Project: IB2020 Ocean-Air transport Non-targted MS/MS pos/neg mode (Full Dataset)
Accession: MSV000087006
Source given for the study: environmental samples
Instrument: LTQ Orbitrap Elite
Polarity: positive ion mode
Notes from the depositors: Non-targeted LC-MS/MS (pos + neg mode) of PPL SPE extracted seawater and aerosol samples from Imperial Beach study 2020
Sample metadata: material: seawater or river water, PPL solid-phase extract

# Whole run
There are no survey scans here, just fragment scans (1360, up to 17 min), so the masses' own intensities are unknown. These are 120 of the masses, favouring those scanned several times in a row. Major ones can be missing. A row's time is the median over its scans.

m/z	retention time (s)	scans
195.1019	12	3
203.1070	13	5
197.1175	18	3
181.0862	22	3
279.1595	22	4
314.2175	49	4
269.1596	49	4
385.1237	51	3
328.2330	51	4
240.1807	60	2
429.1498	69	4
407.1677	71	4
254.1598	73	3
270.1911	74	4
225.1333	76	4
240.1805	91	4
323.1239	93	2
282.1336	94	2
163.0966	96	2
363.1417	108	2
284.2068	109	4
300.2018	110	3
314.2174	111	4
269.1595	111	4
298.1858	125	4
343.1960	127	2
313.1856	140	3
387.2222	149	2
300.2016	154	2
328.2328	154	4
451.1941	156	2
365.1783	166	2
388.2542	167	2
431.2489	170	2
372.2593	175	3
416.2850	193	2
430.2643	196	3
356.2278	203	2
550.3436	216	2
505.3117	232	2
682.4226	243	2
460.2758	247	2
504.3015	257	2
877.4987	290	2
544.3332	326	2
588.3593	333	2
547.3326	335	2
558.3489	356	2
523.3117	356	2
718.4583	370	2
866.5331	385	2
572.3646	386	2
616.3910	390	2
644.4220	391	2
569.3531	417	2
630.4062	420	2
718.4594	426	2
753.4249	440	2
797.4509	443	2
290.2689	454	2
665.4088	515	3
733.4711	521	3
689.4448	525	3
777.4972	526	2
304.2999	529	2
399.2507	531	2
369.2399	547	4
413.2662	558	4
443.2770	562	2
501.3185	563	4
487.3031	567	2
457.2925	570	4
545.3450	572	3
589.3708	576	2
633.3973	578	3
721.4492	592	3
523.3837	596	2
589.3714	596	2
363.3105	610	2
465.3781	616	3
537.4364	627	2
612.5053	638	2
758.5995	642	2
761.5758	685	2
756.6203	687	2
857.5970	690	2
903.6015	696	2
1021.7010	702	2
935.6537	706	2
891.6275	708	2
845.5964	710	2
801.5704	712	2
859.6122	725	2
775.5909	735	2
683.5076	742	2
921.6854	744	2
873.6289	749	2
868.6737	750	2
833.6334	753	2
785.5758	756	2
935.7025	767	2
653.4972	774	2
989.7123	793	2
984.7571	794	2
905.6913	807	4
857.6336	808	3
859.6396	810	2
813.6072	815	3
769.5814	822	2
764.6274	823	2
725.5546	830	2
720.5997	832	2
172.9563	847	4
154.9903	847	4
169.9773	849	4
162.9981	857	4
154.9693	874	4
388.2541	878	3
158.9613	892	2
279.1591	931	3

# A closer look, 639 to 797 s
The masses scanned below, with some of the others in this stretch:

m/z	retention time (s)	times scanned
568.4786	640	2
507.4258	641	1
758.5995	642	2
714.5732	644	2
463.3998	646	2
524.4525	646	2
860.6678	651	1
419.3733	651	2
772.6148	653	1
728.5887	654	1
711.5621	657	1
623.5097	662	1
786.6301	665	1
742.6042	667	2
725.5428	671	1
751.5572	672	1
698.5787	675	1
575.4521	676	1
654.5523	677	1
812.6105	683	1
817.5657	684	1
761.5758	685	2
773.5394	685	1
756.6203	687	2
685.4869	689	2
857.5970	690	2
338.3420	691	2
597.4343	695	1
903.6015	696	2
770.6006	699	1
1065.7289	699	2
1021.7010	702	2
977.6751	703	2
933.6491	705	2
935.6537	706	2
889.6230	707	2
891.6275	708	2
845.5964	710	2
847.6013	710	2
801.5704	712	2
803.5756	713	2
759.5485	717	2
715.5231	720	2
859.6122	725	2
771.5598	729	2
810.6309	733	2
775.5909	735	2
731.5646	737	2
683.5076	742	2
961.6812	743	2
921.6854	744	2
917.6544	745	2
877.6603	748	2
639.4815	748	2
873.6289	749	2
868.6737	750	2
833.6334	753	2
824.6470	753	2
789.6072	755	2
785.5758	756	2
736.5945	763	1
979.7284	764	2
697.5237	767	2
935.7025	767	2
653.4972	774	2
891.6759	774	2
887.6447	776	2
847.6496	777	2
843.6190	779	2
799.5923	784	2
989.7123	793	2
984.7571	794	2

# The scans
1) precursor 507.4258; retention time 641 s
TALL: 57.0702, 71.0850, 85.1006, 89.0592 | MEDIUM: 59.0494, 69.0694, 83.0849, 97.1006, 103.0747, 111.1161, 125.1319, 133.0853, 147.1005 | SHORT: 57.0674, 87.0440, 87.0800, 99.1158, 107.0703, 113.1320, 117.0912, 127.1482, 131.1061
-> Best ion formula, uncertain: C28H59O7+. Class: Organooxygen compounds.
Peaks: 147.1005 C7H15O3+ | 131.1061 C7H15O2+ | 127.1482 C9H19+ | 125.1319 C9H17+ | 117.0912 C6H13O2+ | 113.1320 C8H17+ | 111.1161 C8H15+ | 107.0703 C4H11O3+ | 103.0747 C5H11O2+ | 99.1158 C7H15+ | 97.1006 C7H13+ | 87.0800 C5H11O+ | 87.0440 C4H7O2+ | 85.1006 C6H13+ | 83.0849 C6H11+ | 71.0850 C5H11+ | 69.0694 C5H9+ | 59.0494 C3H7O+ | 57.0702 C4H9+

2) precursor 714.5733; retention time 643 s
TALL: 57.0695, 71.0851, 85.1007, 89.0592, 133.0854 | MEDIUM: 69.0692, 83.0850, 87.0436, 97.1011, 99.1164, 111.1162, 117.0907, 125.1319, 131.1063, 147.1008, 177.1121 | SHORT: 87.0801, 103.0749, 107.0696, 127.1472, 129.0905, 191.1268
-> Ion C37H80NO11+, likely [M+NH4]+ of C37H76O11; structure open. Class: Organooxygen compounds.
Peaks: 191.1268 C9H19O4+ | 147.1008 C7H15O3+ | 131.1063 C7H15O2+ | 129.0905 C7H13O2+ | 127.1472 C9H19+ | 125.1319 C9H17+ | 117.0907 C6H13O2+ | 111.1162 C8H15+ | 107.0696 C4H11O3+ | 103.0749 C5H11O2+ | 99.1164 C7H15+ | 97.1011 C7H13+ | 87.0801 C5H11O+ | 87.0436 C4H7O2+ | 85.1007 C6H13+ | 83.0850 C6H11+ | 71.0851 C5H11+ | 69.0692 C5H9+ | 57.0695 C4H9+

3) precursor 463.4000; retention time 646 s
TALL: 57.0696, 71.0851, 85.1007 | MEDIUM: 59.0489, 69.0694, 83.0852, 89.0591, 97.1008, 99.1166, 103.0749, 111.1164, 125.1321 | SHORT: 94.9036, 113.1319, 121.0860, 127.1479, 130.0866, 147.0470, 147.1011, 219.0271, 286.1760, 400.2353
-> Best ion formula, uncertain: C26H55O6+.
Peaks: 147.1011 C7H15O3+ | 127.1479 C9H19+ | 125.1321 C9H17+ | 121.0860 C5H13O3+ | 113.1319 C8H17+ | 111.1164 C8H15+ | 103.0749 C5H11O2+ | 99.1166 C7H15+ | 97.1008 C7H13+ | 85.1007 C6H13+ | 83.0852 C6H11+ | 71.0851 C5H11+ | 69.0694 C5H9+ | 59.0489 C3H7O+ | 57.0696 C4H9+
Possible structures for C26H54O6 [M+H]+ (probability): CCCCCCCCCCCCCOCC(C)OCC(C)OCC(C)OCCOCCO: 40% | other: 60%

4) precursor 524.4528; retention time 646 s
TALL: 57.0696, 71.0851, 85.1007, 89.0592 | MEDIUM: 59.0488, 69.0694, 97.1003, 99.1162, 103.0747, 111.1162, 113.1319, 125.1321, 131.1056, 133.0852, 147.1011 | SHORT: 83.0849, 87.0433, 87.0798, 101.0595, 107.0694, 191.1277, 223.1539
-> Ion C28H62NO7+, likely [M+NH4]+ of C28H58O7; structure open. Class: Organooxygen compounds.
Peaks: 223.1539 C10H23O5+ | 191.1277 C9H19O4+ | 147.1011 C7H15O3+ | 131.1056 C7H15O2+ | 125.1321 C9H17+ | 113.1319 C8H17+ | 111.1162 C8H15+ | 107.0694 C4H11O3+ | 103.0747 C5H11O2+ | 101.0595 C5H9O2+ | 99.1162 C7H15+ | 97.1003 C7H13+ | 87.0798 C5H11O+ | 87.0433 C4H7O2+ | 85.1007 C6H13+ | 83.0849 C6H11+ | 71.0851 C5H11+ | 69.0694 C5H9+ | 59.0488 C3H7O+ | 57.0696 C4H9+
Possible structures for C28H58O7 [M+NH4]+ (probability): CCCCCCCCCCCCCOCC(C)OCC(C)OCC(C)OCCOCCOCCO: 21% | other: 79%

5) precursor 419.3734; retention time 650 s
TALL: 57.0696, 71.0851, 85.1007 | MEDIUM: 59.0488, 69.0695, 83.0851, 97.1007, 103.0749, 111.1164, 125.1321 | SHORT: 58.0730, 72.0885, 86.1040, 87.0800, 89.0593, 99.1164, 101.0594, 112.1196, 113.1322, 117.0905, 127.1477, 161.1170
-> Ion C24H51O5+, likely [M+H]+ of C24H50O5; structure open. Class: Organooxygen compounds.
Peaks: 125.1321 C9H17+ | 113.1322 C8H17+ | 111.1164 C8H15+ | 103.0749 C5H11O2+ | 99.1164 C7H15+ | 97.1007 C7H13+ | 87.0800 C5H11O+ | 85.1007 C6H13+ | 83.0851 C6H11+ | 71.0851 C5H11+ | 69.0695 C5H9+ | 59.0488 C3H7O+ | 57.0696 C4H9+
Possible structures for C24H50O5 [M+H]+ (probability): CCCCCCCCCCCCOCC(C)OCC(C)OCC(C)OCC(C)O: 9% | CCCCCCCCCCCCCOCC(C)OCC(C)OCC(C)OCCO (in silico): 3% | other: 88%

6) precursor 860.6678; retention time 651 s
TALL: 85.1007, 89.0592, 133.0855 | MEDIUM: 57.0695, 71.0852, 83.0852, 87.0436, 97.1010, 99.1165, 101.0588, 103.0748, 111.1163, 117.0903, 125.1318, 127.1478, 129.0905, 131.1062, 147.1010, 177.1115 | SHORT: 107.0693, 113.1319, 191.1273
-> Ion C44H94NO14+, likely [M+NH4]+ of C44H90O14; structure open.
Peaks: 191.1273 C9H19O4+ | 147.1010 C7H15O3+ | 131.1062 C7H15O2+ | 129.0905 C7H13O2+ | 127.1478 C9H19+ | 125.1318 C9H17+ | 117.0903 C6H13O2+ | 113.1319 C8H17+ | 111.1163 C8H15+ | 107.0693 C4H11O3+ | 103.0748 C5H11O2+ | 101.0588 C5H9O2+ | 99.1165 C7H15+ | 97.1010 C7H13+ | 89.0592 C4H9O2+ | 87.0436 C4H7O2+ | 85.1007 C6H13+ | 83.0852 C6H11+ | 71.0852 C5H11+ | 57.0695 C4H9+

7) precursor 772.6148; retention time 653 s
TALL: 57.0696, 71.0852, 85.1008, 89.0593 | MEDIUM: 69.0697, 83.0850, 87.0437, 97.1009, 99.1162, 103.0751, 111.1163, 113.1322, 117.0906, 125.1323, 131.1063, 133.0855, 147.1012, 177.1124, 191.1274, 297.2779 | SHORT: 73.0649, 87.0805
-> Tentatively CCCCCCCCCCCCCCCCCCOCCOCCOCCOCCOCCOCCOCCOCCOCCOCCOCCO or a related isomer (C40H82O12, [M+NH4]+). Class: Organooxygen compounds.
Peaks: 297.2779 C19H37O2+ | 191.1274 C9H19O4+ | 147.1012 C7H15O3+ | 131.1063 C7H15O2+ | 125.1323 C9H17+ | 117.0906 C6H13O2+ | 113.1322 C8H17+ | 111.1163 C8H15+ | 103.0751 C5H11O2+ | 99.1162 C7H15+ | 97.1009 C7H13+ | 89.0593 C4H9O2+ | 87.0805 C5H11O+ | 87.0437 C4H7O2+ | 85.1008 C6H13+ | 83.0850 C6H11+ | 73.0649 C4H9O+ | 71.0852 C5H11+ | 69.0697 C5H9+ | 57.0696 C4H9+

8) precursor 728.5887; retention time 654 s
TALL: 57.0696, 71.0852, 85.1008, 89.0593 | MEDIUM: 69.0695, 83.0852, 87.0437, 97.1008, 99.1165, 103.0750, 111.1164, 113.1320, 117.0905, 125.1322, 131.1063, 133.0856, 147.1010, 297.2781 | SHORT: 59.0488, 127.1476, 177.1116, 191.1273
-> Tentatively CCCCCCCCCCCCCCCCCCOCCOCCOCCOCCOCCOCCOCCOCCOCCOCCO or a related isomer (C38H78O11, [M+NH4]+). Class: Organooxygen compounds.
Peaks: 297.2781 C19H37O2+ | 191.1273 C9H19O4+ | 147.1010 C7H15O3+ | 131.1063 C7H15O2+ | 127.1476 C9H19+ | 125.1322 C9H17+ | 117.0905 C6H13O2+ | 113.1320 C8H17+ | 111.1164 C8H15+ | 103.0750 C5H11O2+ | 99.1165 C7H15+ | 97.1008 C7H13+ | 87.0437 C4H7O2+ | 85.1008 C6H13+ | 83.0852 C6H11+ | 71.0852 C5H11+ | 69.0695 C5H9+ | 59.0488 C3H7O+ | 57.0696 C4H9+

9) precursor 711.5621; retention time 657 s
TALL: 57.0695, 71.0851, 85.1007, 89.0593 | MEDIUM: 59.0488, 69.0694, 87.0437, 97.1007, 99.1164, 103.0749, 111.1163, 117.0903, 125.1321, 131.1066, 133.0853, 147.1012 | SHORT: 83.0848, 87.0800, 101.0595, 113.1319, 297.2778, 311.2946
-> Comes out with scan 8, and the two masses fit one molecule, C38H78O11, as [M+NH4]+ there and [M+H]+ here. So this ion is probably C38H79O11+.
Peaks: 297.2778 C19H37O2+ | 147.1012 C7H15O3+ | 131.1066 C7H15O2+ | 125.1321 C9H17+ | 117.0903 C6H13O2+ | 113.1319 C8H17+ | 111.1163 C8H15+ | 103.0749 C5H11O2+ | 101.0595 C5H9O2+ | 99.1164 C7H15+ | 97.1007 C7H13+ | 87.0800 C5H11O+ | 87.0437 C4H7O2+ | 85.1007 C6H13+ | 83.0848 C6H11+ | 71.0851 C5H11+ | 69.0694 C5H9+ | 59.0488 C3H7O+ | 57.0695 C4H9+

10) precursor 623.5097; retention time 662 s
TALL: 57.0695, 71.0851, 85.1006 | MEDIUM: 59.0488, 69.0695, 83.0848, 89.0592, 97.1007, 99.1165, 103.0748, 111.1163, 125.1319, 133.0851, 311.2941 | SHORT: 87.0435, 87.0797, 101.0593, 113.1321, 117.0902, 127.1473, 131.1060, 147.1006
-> Best ion formula, uncertain: C34H71O9+. Class: Organooxygen compounds.
Peaks: 311.2941 C20H39O2+ | 147.1006 C7H15O3+ | 131.1060 C7H15O2+ | 127.1473 C9H19+ | 125.1319 C9H17+ | 117.0902 C6H13O2+ | 113.1321 C8H17+ | 111.1163 C8H15+ | 103.0748 C5H11O2+ | 101.0593 C5H9O2+ | 99.1165 C7H15+ | 97.1007 C7H13+ | 87.0797 C5H11O+ | 87.0435 C4H7O2+ | 85.1006 C6H13+ | 83.0848 C6H11+ | 71.0851 C5H11+ | 69.0695 C5H9+ | 59.0488 C3H7O+ | 57.0695 C4H9+

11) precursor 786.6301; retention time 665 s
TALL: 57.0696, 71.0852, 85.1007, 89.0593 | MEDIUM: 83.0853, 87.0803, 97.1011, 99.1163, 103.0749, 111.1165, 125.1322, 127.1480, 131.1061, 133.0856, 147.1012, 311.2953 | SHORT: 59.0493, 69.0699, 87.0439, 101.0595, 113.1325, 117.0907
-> Ion C41H88NO12+, likely [M+NH4]+ of C41H84O12; structure open. Class: Organooxygen compounds.
Peaks: 147.1012 C7H15O3+ | 131.1061 C7H15O2+ | 127.1480 C9H19+ | 125.1322 C9H17+ | 117.0907 C6H13O2+ | 113.1325 C8H17+ | 111.1165 C8H15+ | 103.0749 C5H11O2+ | 101.0595 C5H9O2+ | 99.1163 C7H15+ | 97.1011 C7H13+ | 87.0803 C5H11O+ | 87.0439 C4H7O2+ | 85.1007 C6H13+ | 83.0853 C6H11+ | 71.0852 C5H11+ | 69.0699 C5H9+ | 59.0493 C3H7O+ | 57.0696 C4H9+
Possible structures for C41H84O12 [M+NH4]+ (probability): CCCCCCCCCCCCOCC(C)OCC(C)OCC(C)OCC(C)OCC(C)OCC(C)OCC(C)OCCOCCOCCOCCO (in silico): 9% | CCCCCCCCCCCCCCOCC(C)OCC(C)OCC(C)OCC(C)OCC(C)OCCOCCOCCOCCOCCOCCO: 7% | CCCCCCCCCCCCCOCC(C)OCC(C)OCC(C)OCC(C)OCC(C)OCC(C)OCCOCCOCCOCCOCCO: 7% | other: 77%

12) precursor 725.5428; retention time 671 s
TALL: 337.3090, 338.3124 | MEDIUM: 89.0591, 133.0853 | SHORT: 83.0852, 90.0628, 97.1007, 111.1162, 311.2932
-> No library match. No formula scored well. By mass alone: 89.0591 C4H9O2+.

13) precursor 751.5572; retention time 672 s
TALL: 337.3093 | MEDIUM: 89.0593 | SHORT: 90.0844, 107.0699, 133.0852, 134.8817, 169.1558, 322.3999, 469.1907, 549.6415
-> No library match. Ranked ion formulas (unconfirmed): C40H79O12+ 0.48. By mass alone: 89.0593 C4H9O2+.

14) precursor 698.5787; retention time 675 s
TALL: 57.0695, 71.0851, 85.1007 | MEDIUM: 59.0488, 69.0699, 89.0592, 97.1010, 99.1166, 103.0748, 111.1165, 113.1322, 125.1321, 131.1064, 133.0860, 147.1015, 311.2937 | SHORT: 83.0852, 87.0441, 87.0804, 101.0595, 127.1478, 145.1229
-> Tentatively CCCCCCCCCCCCCCOCC(C)OCC(C)OCC(C)OCC(C)OCC(C)OCCOCCOCCOCCO or a related isomer (C37H76O10, [M+NH4]+). Class: Organooxygen compounds.
Peaks: 311.2937 C20H39O2+ | 147.1015 C7H15O3+ | 131.1064 C7H15O2+ | 127.1478 C9H19+ | 125.1321 C9H17+ | 113.1322 C8H17+ | 111.1165 C8H15+ | 103.0748 C5H11O2+ | 101.0595 C5H9O2+ | 99.1166 C7H15+ | 97.1010 C7H13+ | 87.0804 C5H11O+ | 87.0441 C4H7O2+ | 85.1007 C6H13+ | 83.0852 C6H11+ | 71.0851 C5H11+ | 69.0699 C5H9+ | 59.0488 C3H7O+ | 57.0695 C4H9+

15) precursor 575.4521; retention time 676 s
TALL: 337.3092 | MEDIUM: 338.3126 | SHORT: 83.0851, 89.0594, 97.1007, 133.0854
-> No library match. Ranked ion formulas (unconfirmed): C32H63O8+ 0.72. The first would be C32H62O8 as [M+H]+.

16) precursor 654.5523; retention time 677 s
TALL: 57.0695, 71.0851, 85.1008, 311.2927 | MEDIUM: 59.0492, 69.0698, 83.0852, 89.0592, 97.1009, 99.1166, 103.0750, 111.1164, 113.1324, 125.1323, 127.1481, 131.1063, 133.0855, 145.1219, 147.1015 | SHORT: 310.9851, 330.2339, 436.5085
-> Best ion formula, uncertain: C35H76NO9+. Class: Organooxygen compounds.
Peaks: 311.2927 C20H39O2+ | 147.1015 C7H15O3+ | 145.1219 C8H17O2+ | 131.1063 C7H15O2+ | 127.1481 C9H19+ | 125.1323 C9H17+ | 113.1324 C8H17+ | 111.1164 C8H15+ | 103.0750 C5H11O2+ | 99.1166 C7H15+ | 97.1009 C7H13+ | 85.1008 C6H13+ | 83.0852 C6H11+ | 71.0851 C5H11+ | 69.0698 C5H9+ | 59.0492 C3H7O+ | 57.0695 C4H9+

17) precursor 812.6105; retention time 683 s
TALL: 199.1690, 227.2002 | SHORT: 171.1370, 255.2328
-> [M+NH4]+ of C42H82O13; probably CCCCCCCCCCCC(=O)OCCOCCOCCOCCOCCOCCOCCOCCOCCOCCOC(=O)CCCCCCCCC or a near isomer. Class: Glycerolipids.
Peaks: 227.2002 C14H27O2+ | 199.1690 C12H23O2+

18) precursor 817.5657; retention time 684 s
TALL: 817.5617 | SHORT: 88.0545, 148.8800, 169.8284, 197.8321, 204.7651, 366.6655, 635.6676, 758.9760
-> Comes out with scan 17, and together they fit one molecule, C42H82O13, as [M+NH4]+ there and [M+Na]+ here. That would make the ion C42H82NaO13+.

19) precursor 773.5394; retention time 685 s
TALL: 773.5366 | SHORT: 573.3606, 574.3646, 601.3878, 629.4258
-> Tentatively CCCCCCCCCCCC(=O)OCCOCCOCCOCCOCCOCCOCCOCCOCCOC(=O)CCCCCCCCC or a related isomer (C40H78O12, [M+Na]+). Class: Glycerolipids. Another ion of the same compound would help confirm this.
Peaks: 773.5366 C40H78NaO12+ (precursor) | 573.3606 C28H54NaO10+

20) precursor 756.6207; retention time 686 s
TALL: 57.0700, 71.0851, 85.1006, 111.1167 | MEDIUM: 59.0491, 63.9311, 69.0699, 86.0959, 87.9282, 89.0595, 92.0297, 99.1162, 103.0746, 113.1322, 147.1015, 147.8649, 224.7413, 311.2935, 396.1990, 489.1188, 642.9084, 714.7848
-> Ion C40H86NO11+, likely [M+NH4]+ of C40H82O11; structure open. This scan alone may not settle the call.
Peaks: 311.2935 C20H39O2+ | 147.1015 C7H15O3+ | 113.1322 C8H17+ | 111.1167 C8H15+ | 103.0746 C5H11O2+ | 99.1162 C7H15+ | 85.1006 C6H13+ | 71.0851 C5H11+ | 69.0699 C5H9+ | 59.0491 C3H7O+ | 57.0700 C4H9+
Possible structures for C40H82O11 [M+NH4]+ (probability): CCCCCCCCCCOCCOCCOCCOCCOCCOCCOCCOCCOCCOCCOCCCCCCCCCC: 18% | CCCCCCCCCCCCOCCOCCOCCOCCOCCOCCOCCOCCOCCOCCOCCCCCCCC: 4% | CCCCCCCCCCCCCOCCOCCOCCOCCOCCOCCOCCOCCOCCOCCOCCCCCCC: 3% | CCCCCCCCCCCCCCCOCCOCCOCCOCCOCCOCCOCCOCCOCCOCCOCCCCC: 3% | other: 72%

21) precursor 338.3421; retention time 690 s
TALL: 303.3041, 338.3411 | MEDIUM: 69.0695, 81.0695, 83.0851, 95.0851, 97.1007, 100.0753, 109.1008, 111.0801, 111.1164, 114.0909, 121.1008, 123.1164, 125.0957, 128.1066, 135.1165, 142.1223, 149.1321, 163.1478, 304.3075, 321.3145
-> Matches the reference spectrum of FA 22:1 amide: C22H43NO, ion [M+H]+. Belongs to fatty acid amide.
Peaks: 338.3411 C22H44NO+ (precursor) | 321.3145 C22H41O+ (NH3 lost) | 303.3041 C22H39+ (H2O + NH3 lost) | 163.1478 C12H19+ | 149.1321 C11H17+ | 142.1223 C8H16NO+ | 135.1165 C10H15+ | 128.1066 C7H14NO+ | 125.0957 C8H13O+ | 123.1164 C9H15+ | 121.1008 C9H13+ | 114.0909 C6H12NO+ | 111.1164 C8H15+ | 111.0801 C7H11O+ | 109.1008 C8H13+ | 100.0753 C5H10NO+ | 97.1007 C7H13+ | 95.0851 C7H11+ | 83.0851 C6H11+ | 81.0695 C6H9+ | 69.0695 C5H9+

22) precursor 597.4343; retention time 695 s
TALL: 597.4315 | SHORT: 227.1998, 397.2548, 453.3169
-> Best ion formula, uncertain: C32H62NaO8+.
Peaks: 597.4315 C32H62NaO8+ (precursor) | 453.3169 C24H46NaO6+ | 397.2548 C20H38NaO6+ | 227.1998 C14H27O2+

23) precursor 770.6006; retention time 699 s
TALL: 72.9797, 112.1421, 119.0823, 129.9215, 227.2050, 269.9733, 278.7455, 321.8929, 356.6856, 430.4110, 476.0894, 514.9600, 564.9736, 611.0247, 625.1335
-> Best ion formula, uncertain: C40H84NO12+. This scan alone may not settle the call.

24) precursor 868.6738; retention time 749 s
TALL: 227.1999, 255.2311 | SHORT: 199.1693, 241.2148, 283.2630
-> Ion C46H94NO13+, likely [M+NH4]+ of C46H90O13; structure open. Class: Glycerolipids.
Peaks: 255.2311 C16H31O2+ | 227.1999 C14H27O2+
Possible structures for C46H90O13 [M+NH4]+ (probability): CCCCCCCCCCCCCC(=O)OCCOCCOCCOCCOCCOCCOCCOCCOCCOCCOC(=O)CCCCCCCCCCC (in silico): 22% | other: 78%

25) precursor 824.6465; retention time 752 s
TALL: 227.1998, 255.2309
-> Ion C44H90NO12+, likely [M+NH4]+ of C44H86O12; structure open. Class: Glycerolipids. This scan alone may not settle the call.
Peaks: 255.2309 C16H31O2+ | 227.1998 C14H27O2+
Possible structures for C44H86O12 [M+NH4]+ (probability): CCCCCCCCCCCCCC(=O)OCCOCCOCCOCCOCCOCCOCCOCCOCCOC(=O)CCCCCCCCCCC (in silico): 19% | other: 81%

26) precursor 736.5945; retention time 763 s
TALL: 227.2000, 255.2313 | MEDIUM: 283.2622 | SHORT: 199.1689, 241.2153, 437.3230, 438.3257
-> Ion C40H82NO10+, likely [M+NH4]+ of C40H78O10; structure open. Class: Glycerolipids. This scan alone may not settle the call.
Peaks: 283.2622 C18H35O2+ | 255.2313 C16H31O2+ | 241.2153 C15H29O2+ | 227.2000 C14H27O2+ | 199.1689 C12H23O2+
Possible structures for C40H78O10 [M+NH4]+ (probability): CCCCCCCCCCCCCC(=O)OCCOCCOCCOCCOCCOCCOCCOC(=O)CCCCCCCCCCC (in silico): 15% | other: 85%

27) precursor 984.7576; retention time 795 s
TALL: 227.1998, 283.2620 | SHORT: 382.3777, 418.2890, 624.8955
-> Tentatively CCCCCCCCCCCCCCCC(=O)OCCOCCOCCOCCOCCOCCOCCOCCOCCOCCOCCOCCOC(=O)CCCCCCCCCCC or a related isomer (C52H102O15, [M+NH4]+). Class: Glycerolipids. This scan alone may not settle the call.
Peaks: 283.2620 C18H35O2+ | 227.1998 C14H27O2+

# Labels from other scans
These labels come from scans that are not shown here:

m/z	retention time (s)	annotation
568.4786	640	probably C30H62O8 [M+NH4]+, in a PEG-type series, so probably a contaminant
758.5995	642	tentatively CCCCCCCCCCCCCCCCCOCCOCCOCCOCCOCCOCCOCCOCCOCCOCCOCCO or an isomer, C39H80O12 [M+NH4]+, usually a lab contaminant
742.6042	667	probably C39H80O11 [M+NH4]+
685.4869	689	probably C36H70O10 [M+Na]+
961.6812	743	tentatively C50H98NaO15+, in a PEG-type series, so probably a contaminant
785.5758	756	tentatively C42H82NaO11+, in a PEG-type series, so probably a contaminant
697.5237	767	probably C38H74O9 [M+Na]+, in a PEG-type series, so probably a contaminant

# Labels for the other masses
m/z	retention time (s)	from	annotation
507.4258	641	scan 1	tentatively C28H59O7+
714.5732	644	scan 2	probably C37H76O11 [M+NH4]+, in a PEG-type series, so probably a contaminant
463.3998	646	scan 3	tentatively C26H55O6+
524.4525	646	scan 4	probably C28H58O7 [M+NH4]+, in a PEG-type series, so probably a contaminant
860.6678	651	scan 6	probably C44H90O14 [M+NH4]+
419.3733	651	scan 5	probably C24H50O5 [M+H]+
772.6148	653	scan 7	tentatively CCCCCCCCCCCCCCCCCCOCCOCCOCCOCCOCCOCCOCCOCCOCCOCCOCCO or an isomer, C40H82O12 [M+NH4]+, usually a lab contaminant
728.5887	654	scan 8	tentatively CCCCCCCCCCCCCCCCCCOCCOCCOCCOCCOCCOCCOCCOCCOCCOCCO or an isomer, C38H78O11 [M+NH4]+, usually a lab contaminant
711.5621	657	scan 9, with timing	probably [M+H]+ of the molecule that gives 728.5887 (C38H78O11), usually a lab contaminant
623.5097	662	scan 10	tentatively C34H71O9+
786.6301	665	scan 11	probably C41H84O12 [M+NH4]+
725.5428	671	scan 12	unknown
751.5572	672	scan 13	unknown
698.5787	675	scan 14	tentatively CCCCCCCCCCCCCCOCC(C)OCC(C)OCC(C)OCC(C)OCC(C)OCCOCCOCCOCCO or an isomer, C37H76O10 [M+NH4]+, usually a lab contaminant
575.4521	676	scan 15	unknown
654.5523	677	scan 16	tentatively C35H76NO9+
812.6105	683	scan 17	likely CCCCCCCCCCCC(=O)OCCOCCOCCOCCOCCOCCOCCOCCOCCOCCOC(=O)CCCCCCCCC or an isomer, C42H82O13 [M+NH4]+, usually a lab contaminant
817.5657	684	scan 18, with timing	probably [M+Na]+ of the molecule that gives 812.6105 (C42H82O13), usually a lab contaminant
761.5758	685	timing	probably [M+Na]+ of the molecule that gives 756.6203 (C40H82O11)
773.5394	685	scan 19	tentatively CCCCCCCCCCCC(=O)OCCOCCOCCOCCOCCOCCOCCOCCOCCOC(=O)CCCCCCCCC or an isomer, C40H78O12 [M+Na]+, usually a lab contaminant
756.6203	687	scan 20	probably C40H82O11 [M+NH4]+
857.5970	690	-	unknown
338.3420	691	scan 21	putatively FA 22:1 amide, C22H43NO [M+H]+, usually a lab contaminant
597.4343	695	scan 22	tentatively C32H62NaO8+
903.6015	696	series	likely a PEG-type polymer or detergent, in a series with steps of C2H4O
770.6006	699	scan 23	tentatively C40H84NO12+
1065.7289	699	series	likely a PEG-type polymer or detergent, in a series with steps of C2H4O
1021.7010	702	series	likely a PEG-type polymer or detergent, in a series with steps of C2H4O
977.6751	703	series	likely a PEG-type polymer or detergent, in a series with steps of C2H4O
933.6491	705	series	likely a PEG-type polymer or detergent, in a series with steps of C2H4O
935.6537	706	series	likely a PEG-type polymer or detergent, in a series with steps of C2H4O
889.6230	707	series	likely a PEG-type polymer or detergent, in a series with steps of C2H4O
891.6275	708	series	likely a PEG-type polymer or detergent, in a series with steps of C2H4O
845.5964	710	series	likely a PEG-type polymer or detergent, in a series with steps of C2H4O
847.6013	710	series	likely a PEG-type polymer or detergent, in a series with steps of C2H4O
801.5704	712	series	likely a PEG-type polymer or detergent, in a series with steps of C2H4O
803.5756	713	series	likely a PEG-type polymer or detergent, in a series with steps of C2H4O
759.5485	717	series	likely a PEG-type polymer or detergent, in a series with steps of C2H4O
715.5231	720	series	likely a PEG-type polymer or detergent, in a series with steps of C2H4O
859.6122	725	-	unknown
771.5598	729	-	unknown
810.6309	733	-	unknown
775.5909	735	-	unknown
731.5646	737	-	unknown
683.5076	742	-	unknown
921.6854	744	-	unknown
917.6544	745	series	likely a PEG-type polymer or detergent, in a series with steps of C2H4O
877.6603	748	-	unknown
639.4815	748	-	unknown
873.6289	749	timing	probably [M+Na]+ of the molecule that gives 868.6737 (C46H90O13)
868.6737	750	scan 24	probably C46H90O13 [M+NH4]+
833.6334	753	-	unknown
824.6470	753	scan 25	probably C44H86O12 [M+NH4]+
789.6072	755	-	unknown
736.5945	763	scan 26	probably C40H78O10 [M+NH4]+
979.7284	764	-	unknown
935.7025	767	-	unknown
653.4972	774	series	likely a PEG-type polymer or detergent, in a series with steps of C2H4O
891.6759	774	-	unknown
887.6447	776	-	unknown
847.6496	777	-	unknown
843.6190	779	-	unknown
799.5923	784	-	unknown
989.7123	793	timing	probably [M+Na]+ of the molecule that gives 984.7571 (C52H102O15), usually a lab contaminant
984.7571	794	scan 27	tentatively CCCCCCCCCCCCCCCC(=O)OCCOCCOCCOCCOCCOCCOCCOCCOCCOCCOCCOCCOC(=O)CCCCCCCCCCC or an isomer, C52H102O15 [M+NH4]+, usually a lab contaminant

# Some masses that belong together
- At 654 s, 2 masses probably come from one molecule, tentatively CCCCCCCCCCCCCCCCCCOCCOCCOCCOCCOCCOCCOCCOCCOCCOCCO or an isomer (C38H78O11), usually a lab contaminant: 728.5887 [M+NH4]+ and 711.5621 [M+H]+.
- At 683 s, 2 masses probably come from one molecule, likely CCCCCCCCCCCC(=O)OCCOCCOCCOCCOCCOCCOCCOCCOCCOCCOC(=O)CCCCCCCCC or an isomer (C42H82O13), usually a lab contaminant: 812.6105 [M+NH4]+ and 817.5657 [M+Na]+.
- At 687 s, 2 masses probably come from one molecule, C40H82O11: 756.6203 [M+NH4]+ and 761.5758 [M+Na]+.
- At 750 s, 2 masses probably come from one molecule, C46H90O13: 868.6737 [M+NH4]+ and 873.6289 [M+Na]+.
- At 794 s, 2 masses probably come from one molecule, tentatively CCCCCCCCCCCCCCCC(=O)OCCOCCOCCOCCOCCOCCOCCOCCOCCOCCOCCOCCOC(=O)CCCCCCCCCCC or an isomer (C52H102O15), usually a lab contaminant: 984.7571 [M+NH4]+ and 989.7123 [M+Na]+.